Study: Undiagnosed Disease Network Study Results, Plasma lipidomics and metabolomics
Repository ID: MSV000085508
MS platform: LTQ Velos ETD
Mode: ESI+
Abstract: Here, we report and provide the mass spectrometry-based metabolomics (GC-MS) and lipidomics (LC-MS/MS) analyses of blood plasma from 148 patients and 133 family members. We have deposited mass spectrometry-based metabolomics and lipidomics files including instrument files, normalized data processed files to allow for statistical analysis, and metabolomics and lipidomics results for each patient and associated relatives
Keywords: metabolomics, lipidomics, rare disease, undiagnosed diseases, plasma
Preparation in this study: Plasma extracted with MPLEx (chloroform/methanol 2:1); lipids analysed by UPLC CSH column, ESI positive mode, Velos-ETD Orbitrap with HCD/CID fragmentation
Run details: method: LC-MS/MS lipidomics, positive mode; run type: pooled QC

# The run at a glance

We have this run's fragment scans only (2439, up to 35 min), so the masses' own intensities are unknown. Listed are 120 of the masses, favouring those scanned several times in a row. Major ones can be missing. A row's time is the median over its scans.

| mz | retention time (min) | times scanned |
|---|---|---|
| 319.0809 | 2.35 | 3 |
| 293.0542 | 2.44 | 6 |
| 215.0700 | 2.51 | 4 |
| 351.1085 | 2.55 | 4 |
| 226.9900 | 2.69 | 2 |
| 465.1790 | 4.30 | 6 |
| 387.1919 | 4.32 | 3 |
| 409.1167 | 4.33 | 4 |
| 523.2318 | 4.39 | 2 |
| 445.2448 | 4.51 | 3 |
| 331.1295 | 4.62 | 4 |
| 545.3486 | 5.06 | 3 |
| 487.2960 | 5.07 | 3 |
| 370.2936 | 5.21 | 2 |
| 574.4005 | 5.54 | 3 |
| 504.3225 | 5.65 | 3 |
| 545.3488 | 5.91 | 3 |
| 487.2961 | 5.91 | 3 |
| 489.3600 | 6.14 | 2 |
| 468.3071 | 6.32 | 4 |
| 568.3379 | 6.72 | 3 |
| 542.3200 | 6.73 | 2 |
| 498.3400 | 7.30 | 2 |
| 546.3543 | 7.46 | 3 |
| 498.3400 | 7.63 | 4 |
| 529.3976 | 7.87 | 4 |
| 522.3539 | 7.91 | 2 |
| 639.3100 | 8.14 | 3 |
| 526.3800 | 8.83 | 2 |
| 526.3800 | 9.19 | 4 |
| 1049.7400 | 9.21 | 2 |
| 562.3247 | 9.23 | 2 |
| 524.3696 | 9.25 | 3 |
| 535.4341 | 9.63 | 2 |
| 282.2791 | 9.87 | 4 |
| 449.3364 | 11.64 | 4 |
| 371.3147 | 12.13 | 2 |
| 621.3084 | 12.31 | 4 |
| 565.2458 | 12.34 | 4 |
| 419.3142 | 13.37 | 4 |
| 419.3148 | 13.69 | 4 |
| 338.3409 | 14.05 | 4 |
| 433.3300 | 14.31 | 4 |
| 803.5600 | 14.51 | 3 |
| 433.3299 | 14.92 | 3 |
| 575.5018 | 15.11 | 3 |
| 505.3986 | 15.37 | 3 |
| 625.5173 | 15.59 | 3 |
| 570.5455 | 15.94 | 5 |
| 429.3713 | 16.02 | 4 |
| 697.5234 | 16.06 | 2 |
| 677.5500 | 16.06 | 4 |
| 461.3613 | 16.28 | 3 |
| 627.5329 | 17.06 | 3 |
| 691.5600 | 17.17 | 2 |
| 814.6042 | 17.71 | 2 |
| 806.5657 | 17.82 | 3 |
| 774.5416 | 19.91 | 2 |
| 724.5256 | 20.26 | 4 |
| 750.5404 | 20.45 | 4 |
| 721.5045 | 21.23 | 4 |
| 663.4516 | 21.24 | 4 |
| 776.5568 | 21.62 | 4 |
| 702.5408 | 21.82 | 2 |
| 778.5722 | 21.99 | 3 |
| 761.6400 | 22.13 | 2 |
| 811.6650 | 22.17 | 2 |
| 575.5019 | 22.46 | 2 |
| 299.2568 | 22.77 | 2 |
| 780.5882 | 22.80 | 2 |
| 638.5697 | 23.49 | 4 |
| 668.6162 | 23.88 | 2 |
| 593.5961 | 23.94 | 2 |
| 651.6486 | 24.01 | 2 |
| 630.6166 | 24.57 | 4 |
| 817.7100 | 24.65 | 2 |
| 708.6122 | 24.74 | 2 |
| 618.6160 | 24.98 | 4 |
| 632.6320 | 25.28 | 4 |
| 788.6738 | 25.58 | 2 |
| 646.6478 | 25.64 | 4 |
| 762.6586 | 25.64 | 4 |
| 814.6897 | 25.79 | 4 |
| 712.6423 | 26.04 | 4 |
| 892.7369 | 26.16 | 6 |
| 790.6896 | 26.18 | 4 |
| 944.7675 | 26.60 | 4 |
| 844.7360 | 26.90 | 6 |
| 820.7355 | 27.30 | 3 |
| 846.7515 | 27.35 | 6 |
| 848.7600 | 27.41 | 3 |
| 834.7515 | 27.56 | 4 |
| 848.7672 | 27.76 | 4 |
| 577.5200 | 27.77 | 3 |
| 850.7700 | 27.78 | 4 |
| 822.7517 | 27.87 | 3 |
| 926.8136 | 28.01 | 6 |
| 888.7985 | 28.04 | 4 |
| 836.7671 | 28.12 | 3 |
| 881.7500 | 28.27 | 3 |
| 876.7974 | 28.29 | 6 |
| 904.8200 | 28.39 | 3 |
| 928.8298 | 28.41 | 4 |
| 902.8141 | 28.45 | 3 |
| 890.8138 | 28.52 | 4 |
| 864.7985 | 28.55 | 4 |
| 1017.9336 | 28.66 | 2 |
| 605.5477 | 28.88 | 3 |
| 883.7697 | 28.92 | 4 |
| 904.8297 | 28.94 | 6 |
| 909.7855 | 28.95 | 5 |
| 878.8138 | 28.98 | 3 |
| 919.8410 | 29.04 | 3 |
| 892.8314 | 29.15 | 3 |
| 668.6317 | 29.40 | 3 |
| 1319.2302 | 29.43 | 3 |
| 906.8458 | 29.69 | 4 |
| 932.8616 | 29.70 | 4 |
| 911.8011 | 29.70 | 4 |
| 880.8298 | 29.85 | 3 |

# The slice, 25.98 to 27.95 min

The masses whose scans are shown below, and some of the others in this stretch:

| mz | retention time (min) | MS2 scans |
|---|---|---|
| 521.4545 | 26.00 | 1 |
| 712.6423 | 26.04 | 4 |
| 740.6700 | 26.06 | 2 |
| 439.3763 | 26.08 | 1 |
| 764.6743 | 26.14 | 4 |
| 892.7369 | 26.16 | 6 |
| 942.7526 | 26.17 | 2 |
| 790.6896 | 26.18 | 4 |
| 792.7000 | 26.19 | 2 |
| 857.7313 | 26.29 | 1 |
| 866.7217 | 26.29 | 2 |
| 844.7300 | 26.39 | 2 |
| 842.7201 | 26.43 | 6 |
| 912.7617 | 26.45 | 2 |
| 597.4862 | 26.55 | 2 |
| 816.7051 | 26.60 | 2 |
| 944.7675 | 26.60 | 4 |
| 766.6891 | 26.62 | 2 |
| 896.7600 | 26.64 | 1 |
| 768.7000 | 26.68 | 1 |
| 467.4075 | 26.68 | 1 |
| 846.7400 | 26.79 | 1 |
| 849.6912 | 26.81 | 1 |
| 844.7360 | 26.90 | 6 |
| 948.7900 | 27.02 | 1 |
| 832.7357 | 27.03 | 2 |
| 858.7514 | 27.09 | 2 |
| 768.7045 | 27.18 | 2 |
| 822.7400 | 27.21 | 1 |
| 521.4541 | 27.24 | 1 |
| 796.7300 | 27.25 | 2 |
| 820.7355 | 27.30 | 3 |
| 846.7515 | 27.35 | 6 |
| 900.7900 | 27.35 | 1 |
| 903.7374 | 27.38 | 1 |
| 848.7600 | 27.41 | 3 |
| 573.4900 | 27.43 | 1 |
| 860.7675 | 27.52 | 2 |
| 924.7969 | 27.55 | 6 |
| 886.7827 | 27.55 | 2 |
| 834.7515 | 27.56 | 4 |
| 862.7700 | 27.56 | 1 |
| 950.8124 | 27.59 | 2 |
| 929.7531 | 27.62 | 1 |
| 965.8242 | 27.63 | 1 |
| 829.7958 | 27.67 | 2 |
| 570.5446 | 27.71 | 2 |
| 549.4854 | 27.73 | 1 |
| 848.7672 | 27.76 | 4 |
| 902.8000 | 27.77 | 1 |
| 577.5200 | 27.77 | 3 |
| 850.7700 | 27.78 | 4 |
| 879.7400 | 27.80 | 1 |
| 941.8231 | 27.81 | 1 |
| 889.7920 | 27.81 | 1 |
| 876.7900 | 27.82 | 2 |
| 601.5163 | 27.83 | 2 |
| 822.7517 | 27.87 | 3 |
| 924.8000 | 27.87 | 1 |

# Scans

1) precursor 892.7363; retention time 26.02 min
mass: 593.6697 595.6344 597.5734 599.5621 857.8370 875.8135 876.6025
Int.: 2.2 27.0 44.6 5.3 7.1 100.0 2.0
Best ion formula, uncertain: C57H98NO6+. Some main peaks are unassigned, so the spectrum may be mixed.

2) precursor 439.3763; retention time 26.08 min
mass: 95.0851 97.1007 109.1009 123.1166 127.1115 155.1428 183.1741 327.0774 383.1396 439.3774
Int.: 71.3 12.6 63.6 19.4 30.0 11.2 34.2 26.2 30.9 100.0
Best ion formula, uncertain: C27H51O4+. Likely class: Glycerolipids.
Peak formulas, by exact mass:
  95.0851 C7H11+
  97.1007 C7H13+
  109.1009 C8H13+
  123.1166 C9H15+
  127.1115 C8H15O+
  155.1428 C10H19O+
  183.1741 C12H23O+
  439.3774 C27H51O4+ (precursor)

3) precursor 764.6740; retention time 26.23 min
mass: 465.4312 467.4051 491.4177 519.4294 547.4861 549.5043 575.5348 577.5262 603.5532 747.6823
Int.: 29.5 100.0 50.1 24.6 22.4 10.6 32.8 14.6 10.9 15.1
Ion formula C47H90NO6+; adduct and structure open.

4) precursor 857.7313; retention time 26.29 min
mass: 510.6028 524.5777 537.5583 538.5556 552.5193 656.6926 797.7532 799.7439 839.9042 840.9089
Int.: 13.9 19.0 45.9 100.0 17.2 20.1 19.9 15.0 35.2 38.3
Best ion formula, uncertain: C53H97N2O6+. Another ion of the same compound would help confirm this.
Peak formulas, by exact mass:
  524.5777 C35H74NO+
  537.5583 C36H73O2+
  538.5556 C35H72NO2+

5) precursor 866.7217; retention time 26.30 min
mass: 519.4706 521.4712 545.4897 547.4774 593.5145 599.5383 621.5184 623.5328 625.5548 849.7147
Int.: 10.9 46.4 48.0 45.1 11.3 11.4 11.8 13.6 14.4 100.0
Best ion formula, uncertain: C55H96NO6+.
Peak formulas, by exact mass:
  521.4712 C37H61O+
  545.4897 C36H65O3+
  593.5145 C37H69O5+
  599.5383 C40H71O3+
  625.5548 C42H73O3+

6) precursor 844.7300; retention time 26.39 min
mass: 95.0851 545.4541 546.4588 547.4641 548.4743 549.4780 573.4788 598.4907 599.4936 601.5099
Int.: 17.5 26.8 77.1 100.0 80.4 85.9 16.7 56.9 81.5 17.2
Best ion formula, uncertain: C53H96NO6+. What was isolated is the M+2 isotope of that ion.

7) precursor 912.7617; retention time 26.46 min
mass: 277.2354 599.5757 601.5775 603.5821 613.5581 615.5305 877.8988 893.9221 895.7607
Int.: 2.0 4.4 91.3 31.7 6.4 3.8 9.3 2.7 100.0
Best ion formula, uncertain: C57H102NO7+. This scan alone may not settle the call.
Peak formulas, by exact mass:
  599.5757 C41H75O2+
  895.7607 C57H101NO6+•

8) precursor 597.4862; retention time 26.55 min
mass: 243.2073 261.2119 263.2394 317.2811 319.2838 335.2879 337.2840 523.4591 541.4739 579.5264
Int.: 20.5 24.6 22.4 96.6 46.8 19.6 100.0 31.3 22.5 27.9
Best ion formula, uncertain: C39H65O4+. This scan alone may not settle the call.

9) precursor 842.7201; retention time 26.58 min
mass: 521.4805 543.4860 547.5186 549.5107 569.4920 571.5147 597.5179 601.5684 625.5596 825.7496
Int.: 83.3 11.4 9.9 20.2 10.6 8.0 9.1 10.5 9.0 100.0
Best ion formula, uncertain: C53H96NO6+. Likely class: Glycerolipids.
Peak formulas, by exact mass:
  569.4920 C38H65O3+

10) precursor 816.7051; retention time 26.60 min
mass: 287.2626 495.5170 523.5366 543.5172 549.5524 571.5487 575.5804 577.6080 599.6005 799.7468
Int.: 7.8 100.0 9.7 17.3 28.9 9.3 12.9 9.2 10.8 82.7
Ion formula C51H94NO6+; adduct and structure open. This scan alone may not settle the call.

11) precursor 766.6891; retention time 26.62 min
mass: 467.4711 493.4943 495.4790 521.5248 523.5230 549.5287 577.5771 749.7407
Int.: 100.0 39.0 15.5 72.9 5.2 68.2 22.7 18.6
Best ion formula, uncertain: C47H92NO6+. This scan alone may not settle the call.

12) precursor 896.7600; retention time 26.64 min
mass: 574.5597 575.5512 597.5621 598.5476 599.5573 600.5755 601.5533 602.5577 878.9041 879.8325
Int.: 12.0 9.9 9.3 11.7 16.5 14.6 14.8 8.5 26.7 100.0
Best ion formula, uncertain: C57H100NO6+. What was isolated is the M+2 isotope of that ion.

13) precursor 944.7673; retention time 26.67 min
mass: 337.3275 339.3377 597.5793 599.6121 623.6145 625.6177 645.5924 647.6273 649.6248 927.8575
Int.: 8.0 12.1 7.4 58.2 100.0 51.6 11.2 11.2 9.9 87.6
Best ion formula, uncertain: C61H102NO6+. This scan alone may not settle the call.

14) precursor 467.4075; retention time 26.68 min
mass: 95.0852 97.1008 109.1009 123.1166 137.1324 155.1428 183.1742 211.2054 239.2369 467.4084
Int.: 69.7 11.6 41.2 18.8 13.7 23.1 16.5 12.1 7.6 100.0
Best ion formula, uncertain: C29H55O4+. Likely class: Glycerolipids.
Peak formulas, by exact mass:
  95.0852 C7H11+
  97.1008 C7H13+
  109.1009 C8H13+
  123.1166 C9H15+
  137.1324 C10H17+
  155.1428 C10H19O+
  183.1742 C12H23O+
  211.2054 C14H27O+
  239.2369 C16H31O+
  467.4084 C29H55O4+ (precursor)

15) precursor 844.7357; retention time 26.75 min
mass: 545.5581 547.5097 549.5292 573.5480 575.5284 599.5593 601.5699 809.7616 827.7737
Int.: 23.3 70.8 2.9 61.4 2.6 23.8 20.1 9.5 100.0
Best ion formula, uncertain: C53H98NO6+.
Peak formulas, by exact mass:
  547.5097 C36H67O3+
  573.5480 C38H71NO2+•
  599.5593 C37H75O5+

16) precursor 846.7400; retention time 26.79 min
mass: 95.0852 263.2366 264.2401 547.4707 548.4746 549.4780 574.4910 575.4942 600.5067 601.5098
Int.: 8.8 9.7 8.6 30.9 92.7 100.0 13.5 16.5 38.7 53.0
Best ion formula, uncertain: C53H98NO6+. What was isolated is the M+2 isotope of that ion.

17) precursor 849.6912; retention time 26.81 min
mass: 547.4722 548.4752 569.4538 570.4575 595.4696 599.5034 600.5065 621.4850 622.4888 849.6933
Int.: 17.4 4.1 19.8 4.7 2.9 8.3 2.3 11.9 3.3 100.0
Best ion formula, uncertain: C53H94NaO6+.
Peak formulas, by exact mass:
  547.4722 C35H63O4+
  599.5034 C39H67O4+
  621.4850 C39H66NaO4+
  849.6933 C53H94NaO6+ (precursor)

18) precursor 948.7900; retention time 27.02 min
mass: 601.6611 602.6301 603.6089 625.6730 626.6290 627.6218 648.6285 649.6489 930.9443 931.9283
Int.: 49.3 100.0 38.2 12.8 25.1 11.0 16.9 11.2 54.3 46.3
Best ion formula, uncertain: C61H104NO6+. What was isolated is the M+2 isotope of that ion.

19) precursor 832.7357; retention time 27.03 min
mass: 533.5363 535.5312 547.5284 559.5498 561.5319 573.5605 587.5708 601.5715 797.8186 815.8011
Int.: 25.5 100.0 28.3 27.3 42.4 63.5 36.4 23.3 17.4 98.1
Best ion formula, uncertain: C52H98NO6+.

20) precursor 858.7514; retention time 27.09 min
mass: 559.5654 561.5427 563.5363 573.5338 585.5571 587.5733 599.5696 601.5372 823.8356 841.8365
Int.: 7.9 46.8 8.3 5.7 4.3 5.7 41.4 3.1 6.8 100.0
Ion formula C54H100NO6+; adduct and structure open. This scan alone may not settle the call. Some main peaks are unassigned, so the spectrum may be mixed.

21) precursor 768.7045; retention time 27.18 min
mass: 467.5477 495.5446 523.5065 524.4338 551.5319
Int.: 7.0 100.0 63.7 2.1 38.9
Best ion formula, uncertain: C47H94NO6+.

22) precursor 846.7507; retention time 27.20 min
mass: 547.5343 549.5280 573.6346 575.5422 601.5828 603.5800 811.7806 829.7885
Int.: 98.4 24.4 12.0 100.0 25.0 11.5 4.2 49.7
Ion formula C53H100NO6+; adduct and structure open. This scan alone may not settle the call.

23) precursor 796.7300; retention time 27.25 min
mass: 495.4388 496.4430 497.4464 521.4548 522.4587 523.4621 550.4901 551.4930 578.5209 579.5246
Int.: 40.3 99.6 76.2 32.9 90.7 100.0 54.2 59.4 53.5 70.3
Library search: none. Formula: undetermined.

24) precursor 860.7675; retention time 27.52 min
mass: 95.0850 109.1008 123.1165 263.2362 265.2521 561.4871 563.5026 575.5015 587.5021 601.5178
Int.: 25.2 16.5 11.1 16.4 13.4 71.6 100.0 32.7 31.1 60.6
Lipid: TG 51:3 (C54H98O6, [M+NH4]+).
Peak formulas, by exact mass:
  95.0850 C7H11+
  109.1008 C8H13+
  123.1165 C9H15+
  263.2362 C18H31O+
  265.2521 C18H33O+
  561.4871 C36H65O4+
  563.5026 C36H67O4+
  575.5015 C37H67O4+
  587.5021 C38H67O4+
  601.5178 C39H69O4+

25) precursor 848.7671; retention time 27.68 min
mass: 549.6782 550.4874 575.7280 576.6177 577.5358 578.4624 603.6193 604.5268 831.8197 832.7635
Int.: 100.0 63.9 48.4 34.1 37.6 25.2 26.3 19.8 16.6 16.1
Best ion formula, uncertain: C53H102NO6+.

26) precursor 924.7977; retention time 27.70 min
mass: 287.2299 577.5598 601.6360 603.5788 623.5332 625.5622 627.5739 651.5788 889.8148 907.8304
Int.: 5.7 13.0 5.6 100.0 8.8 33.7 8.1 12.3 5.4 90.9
Best ion formula, uncertain: C59H106NO6+. This scan alone may not settle the call.

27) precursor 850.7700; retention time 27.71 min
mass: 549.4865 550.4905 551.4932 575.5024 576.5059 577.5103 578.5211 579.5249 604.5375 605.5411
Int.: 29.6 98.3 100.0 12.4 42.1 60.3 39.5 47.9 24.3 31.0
Best ion formula, uncertain: C53H102NO6+. What was isolated is the M+2 isotope of that ion.

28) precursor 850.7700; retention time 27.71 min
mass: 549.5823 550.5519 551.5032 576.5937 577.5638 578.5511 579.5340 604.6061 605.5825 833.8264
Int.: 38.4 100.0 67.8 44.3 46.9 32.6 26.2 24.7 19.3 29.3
Best ion formula, uncertain: C53H102NO6+. What was isolated is the M+2 isotope of that ion.

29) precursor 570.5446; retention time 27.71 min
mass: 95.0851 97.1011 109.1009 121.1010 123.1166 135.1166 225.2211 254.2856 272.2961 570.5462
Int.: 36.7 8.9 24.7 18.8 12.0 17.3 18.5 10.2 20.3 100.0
Best ion formula, uncertain: C35H72NO4+. This scan alone may not settle the call.
Peak formulas, by exact mass:
  95.0851 C7H11+
  97.1011 C7H13+
  109.1009 C8H13+
  121.1010 C9H13+
  123.1166 C9H15+
  135.1166 C10H15+
  225.2211 C15H29O+
  570.5462 C35H72NO4+ (precursor)

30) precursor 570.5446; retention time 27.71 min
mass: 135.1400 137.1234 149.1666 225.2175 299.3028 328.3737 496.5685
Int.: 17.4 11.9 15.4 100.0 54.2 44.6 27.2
Best ion formula, uncertain: C35H72NO4+. This scan alone may not settle the call.

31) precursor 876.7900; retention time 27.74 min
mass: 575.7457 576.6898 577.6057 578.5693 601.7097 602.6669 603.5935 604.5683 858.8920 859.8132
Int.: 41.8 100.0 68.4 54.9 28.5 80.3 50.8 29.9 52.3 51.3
Ion formula C55H104NO6+; adduct and structure open. What was isolated is the M+2 isotope of that ion.

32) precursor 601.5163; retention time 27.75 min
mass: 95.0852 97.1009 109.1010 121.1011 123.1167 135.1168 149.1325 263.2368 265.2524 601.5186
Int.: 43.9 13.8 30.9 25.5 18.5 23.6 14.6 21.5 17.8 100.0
Best ion formula, uncertain: C39H69O4+.
Peak formulas, by exact mass:
  95.0852 C7H11+
  97.1009 C7H13+
  109.1010 C8H13+
  121.1011 C9H13+
  123.1167 C9H15+
  135.1168 C10H15+
  149.1325 C11H17+
  263.2368 C18H31O+
  265.2524 C18H33O+
  601.5186 C39H69O4+ (precursor)

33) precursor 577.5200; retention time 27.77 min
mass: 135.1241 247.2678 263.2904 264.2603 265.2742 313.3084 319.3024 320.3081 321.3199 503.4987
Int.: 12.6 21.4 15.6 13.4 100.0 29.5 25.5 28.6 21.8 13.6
Ion formula C37H69O4+; adduct and structure open. This scan alone may not settle the call.

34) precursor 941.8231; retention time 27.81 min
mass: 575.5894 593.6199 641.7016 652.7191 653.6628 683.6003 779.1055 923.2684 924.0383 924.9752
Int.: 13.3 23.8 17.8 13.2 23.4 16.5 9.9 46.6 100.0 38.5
Best ion formula, uncertain: C59H109N2O6+. Another ion of the same compound would help confirm this.

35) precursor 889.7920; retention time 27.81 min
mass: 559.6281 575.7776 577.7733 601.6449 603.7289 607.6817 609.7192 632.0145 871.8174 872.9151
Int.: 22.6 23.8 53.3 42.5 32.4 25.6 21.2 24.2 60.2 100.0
Best ion formula, uncertain: C55H105N2O6+. Another ion of the same compound would help confirm this.

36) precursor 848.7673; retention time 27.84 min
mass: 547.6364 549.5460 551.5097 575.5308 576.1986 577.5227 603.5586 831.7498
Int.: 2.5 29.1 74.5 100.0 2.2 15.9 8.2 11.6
Ion formula C53H102NO6+; adduct and structure open. This scan alone may not settle the call.

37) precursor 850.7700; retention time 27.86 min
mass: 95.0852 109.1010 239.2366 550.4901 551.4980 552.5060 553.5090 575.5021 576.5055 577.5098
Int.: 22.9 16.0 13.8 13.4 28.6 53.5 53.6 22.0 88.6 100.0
Best ion formula, uncertain: C53H102NO6+. What was isolated is the M+2 isotope of that ion.

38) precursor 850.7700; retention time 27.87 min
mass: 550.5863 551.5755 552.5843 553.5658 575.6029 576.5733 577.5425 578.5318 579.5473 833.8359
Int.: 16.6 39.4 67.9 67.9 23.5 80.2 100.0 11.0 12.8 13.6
Best ion formula, uncertain: C53H102NO6+. What was isolated is the M+2 isotope of that ion.

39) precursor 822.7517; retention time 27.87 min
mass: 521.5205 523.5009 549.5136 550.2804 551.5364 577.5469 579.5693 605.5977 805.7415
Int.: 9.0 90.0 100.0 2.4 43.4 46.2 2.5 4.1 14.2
Best ion formula, uncertain: C51H100NO6+. This scan alone may not settle the call.

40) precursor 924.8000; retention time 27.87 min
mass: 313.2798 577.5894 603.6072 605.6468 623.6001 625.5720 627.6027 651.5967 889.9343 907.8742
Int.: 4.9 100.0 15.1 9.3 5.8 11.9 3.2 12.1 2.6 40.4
Likely formula C59H102O6 ([M+NH4]+, ion C59H106NO6+). Likely class: Glycerolipids. This scan alone may not settle the call.
Peak formulas, by exact mass:
  577.5894 C39H77O2+
  603.6072 C41H79O2+

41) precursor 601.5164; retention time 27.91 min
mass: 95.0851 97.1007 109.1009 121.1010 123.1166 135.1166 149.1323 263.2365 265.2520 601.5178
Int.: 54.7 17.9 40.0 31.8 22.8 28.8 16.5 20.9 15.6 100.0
Best ion formula, uncertain: C39H69O4+.
Peak formulas, by exact mass:
  95.0851 C7H11+
  97.1007 C7H13+
  109.1009 C8H13+
  121.1010 C9H13+
  123.1166 C9H15+
  135.1166 C10H15+
  149.1323 C11H17+
  263.2365 C18H31O+
  265.2520 C18H33O+
  601.5178 C39H69O4+ (precursor)

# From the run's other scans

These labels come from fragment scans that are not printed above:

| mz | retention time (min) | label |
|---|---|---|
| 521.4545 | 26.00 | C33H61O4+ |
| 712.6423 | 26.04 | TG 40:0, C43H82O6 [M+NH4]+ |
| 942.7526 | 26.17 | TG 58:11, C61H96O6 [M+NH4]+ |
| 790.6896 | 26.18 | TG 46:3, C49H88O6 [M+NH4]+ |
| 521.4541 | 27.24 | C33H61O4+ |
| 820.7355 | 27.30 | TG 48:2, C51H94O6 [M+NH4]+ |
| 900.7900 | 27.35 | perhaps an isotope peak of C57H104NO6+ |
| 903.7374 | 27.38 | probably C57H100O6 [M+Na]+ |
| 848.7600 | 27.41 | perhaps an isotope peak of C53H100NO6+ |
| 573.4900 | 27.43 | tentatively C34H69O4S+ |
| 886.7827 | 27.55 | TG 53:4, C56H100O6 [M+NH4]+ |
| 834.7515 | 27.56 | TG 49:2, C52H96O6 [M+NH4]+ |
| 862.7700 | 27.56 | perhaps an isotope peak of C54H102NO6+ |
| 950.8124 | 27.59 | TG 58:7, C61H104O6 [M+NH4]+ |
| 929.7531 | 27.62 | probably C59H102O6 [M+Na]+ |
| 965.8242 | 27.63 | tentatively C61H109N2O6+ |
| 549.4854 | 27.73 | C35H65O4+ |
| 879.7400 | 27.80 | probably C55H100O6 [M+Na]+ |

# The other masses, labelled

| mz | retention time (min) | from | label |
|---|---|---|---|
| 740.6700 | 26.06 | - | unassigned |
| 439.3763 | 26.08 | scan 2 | tentatively C27H51O4+ |
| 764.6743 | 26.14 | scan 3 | probably C47H90NO6+ |
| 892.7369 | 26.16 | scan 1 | tentatively C57H98NO6+ (the spectrum may be mixed) |
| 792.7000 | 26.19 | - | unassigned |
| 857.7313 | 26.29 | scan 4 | tentatively C53H97N2O6+ |
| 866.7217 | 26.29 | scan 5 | tentatively C55H96NO6+ |
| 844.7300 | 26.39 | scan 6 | perhaps an isotope peak of C53H96NO6+ |
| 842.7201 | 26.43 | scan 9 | tentatively C53H96NO6+ |
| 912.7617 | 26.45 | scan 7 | tentatively C57H102NO7+ |
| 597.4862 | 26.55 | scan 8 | tentatively C39H65O4+ |
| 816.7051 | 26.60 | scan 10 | probably C51H94NO6+ |
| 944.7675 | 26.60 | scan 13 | tentatively C61H102NO6+ |
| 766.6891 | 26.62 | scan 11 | tentatively C47H92NO6+ |
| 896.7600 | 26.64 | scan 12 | perhaps an isotope peak of C57H100NO6+ |
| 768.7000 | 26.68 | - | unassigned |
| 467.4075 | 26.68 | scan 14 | tentatively C29H55O4+ |
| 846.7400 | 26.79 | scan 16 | perhaps an isotope peak of C53H98NO6+ |
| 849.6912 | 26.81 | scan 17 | tentatively C53H94NaO6+ |
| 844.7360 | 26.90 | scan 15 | tentatively C53H98NO6+ |
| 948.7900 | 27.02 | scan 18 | perhaps an isotope peak of C61H104NO6+ |
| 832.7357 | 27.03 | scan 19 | tentatively C52H98NO6+ |
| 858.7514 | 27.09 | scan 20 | probably C54H100NO6+ (the spectrum may be mixed) |
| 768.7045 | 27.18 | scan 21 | tentatively C47H94NO6+ |
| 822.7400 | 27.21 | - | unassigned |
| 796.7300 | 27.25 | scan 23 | unassigned |
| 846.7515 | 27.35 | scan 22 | probably C53H100NO6+ |
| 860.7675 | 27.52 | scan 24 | TG 51:3, C54H98O6 [M+NH4]+ |
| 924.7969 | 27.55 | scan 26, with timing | probably [M+NH4]+ of the molecule that gives 929.7531 (C59H102O6) |
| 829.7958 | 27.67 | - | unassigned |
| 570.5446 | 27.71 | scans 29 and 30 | tentatively C35H72NO4+ |
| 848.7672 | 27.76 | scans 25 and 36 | tentatively C53H102NO6+ |
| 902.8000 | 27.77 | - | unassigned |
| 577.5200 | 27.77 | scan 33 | probably C37H69O4+ |
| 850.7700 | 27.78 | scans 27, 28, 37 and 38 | perhaps an isotope peak of C53H102NO6+ |
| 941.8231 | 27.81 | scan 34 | tentatively C59H109N2O6+ |
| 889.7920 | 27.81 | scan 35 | tentatively C55H105N2O6+ |
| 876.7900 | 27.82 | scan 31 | perhaps an isotope peak of C55H104NO6+ |
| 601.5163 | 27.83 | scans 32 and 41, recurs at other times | tentatively C39H69O4+ (perhaps background, or a peak's tail) |
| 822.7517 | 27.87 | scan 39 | tentatively C51H100NO6+ |
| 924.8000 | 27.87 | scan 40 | probably C59H102O6 [M+NH4]+ |

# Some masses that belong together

- At 27.62 min, 2 masses probably come from one molecule, C59H102O6: 929.7531 [M+Na]+ and 924.7969 [M+NH4]+.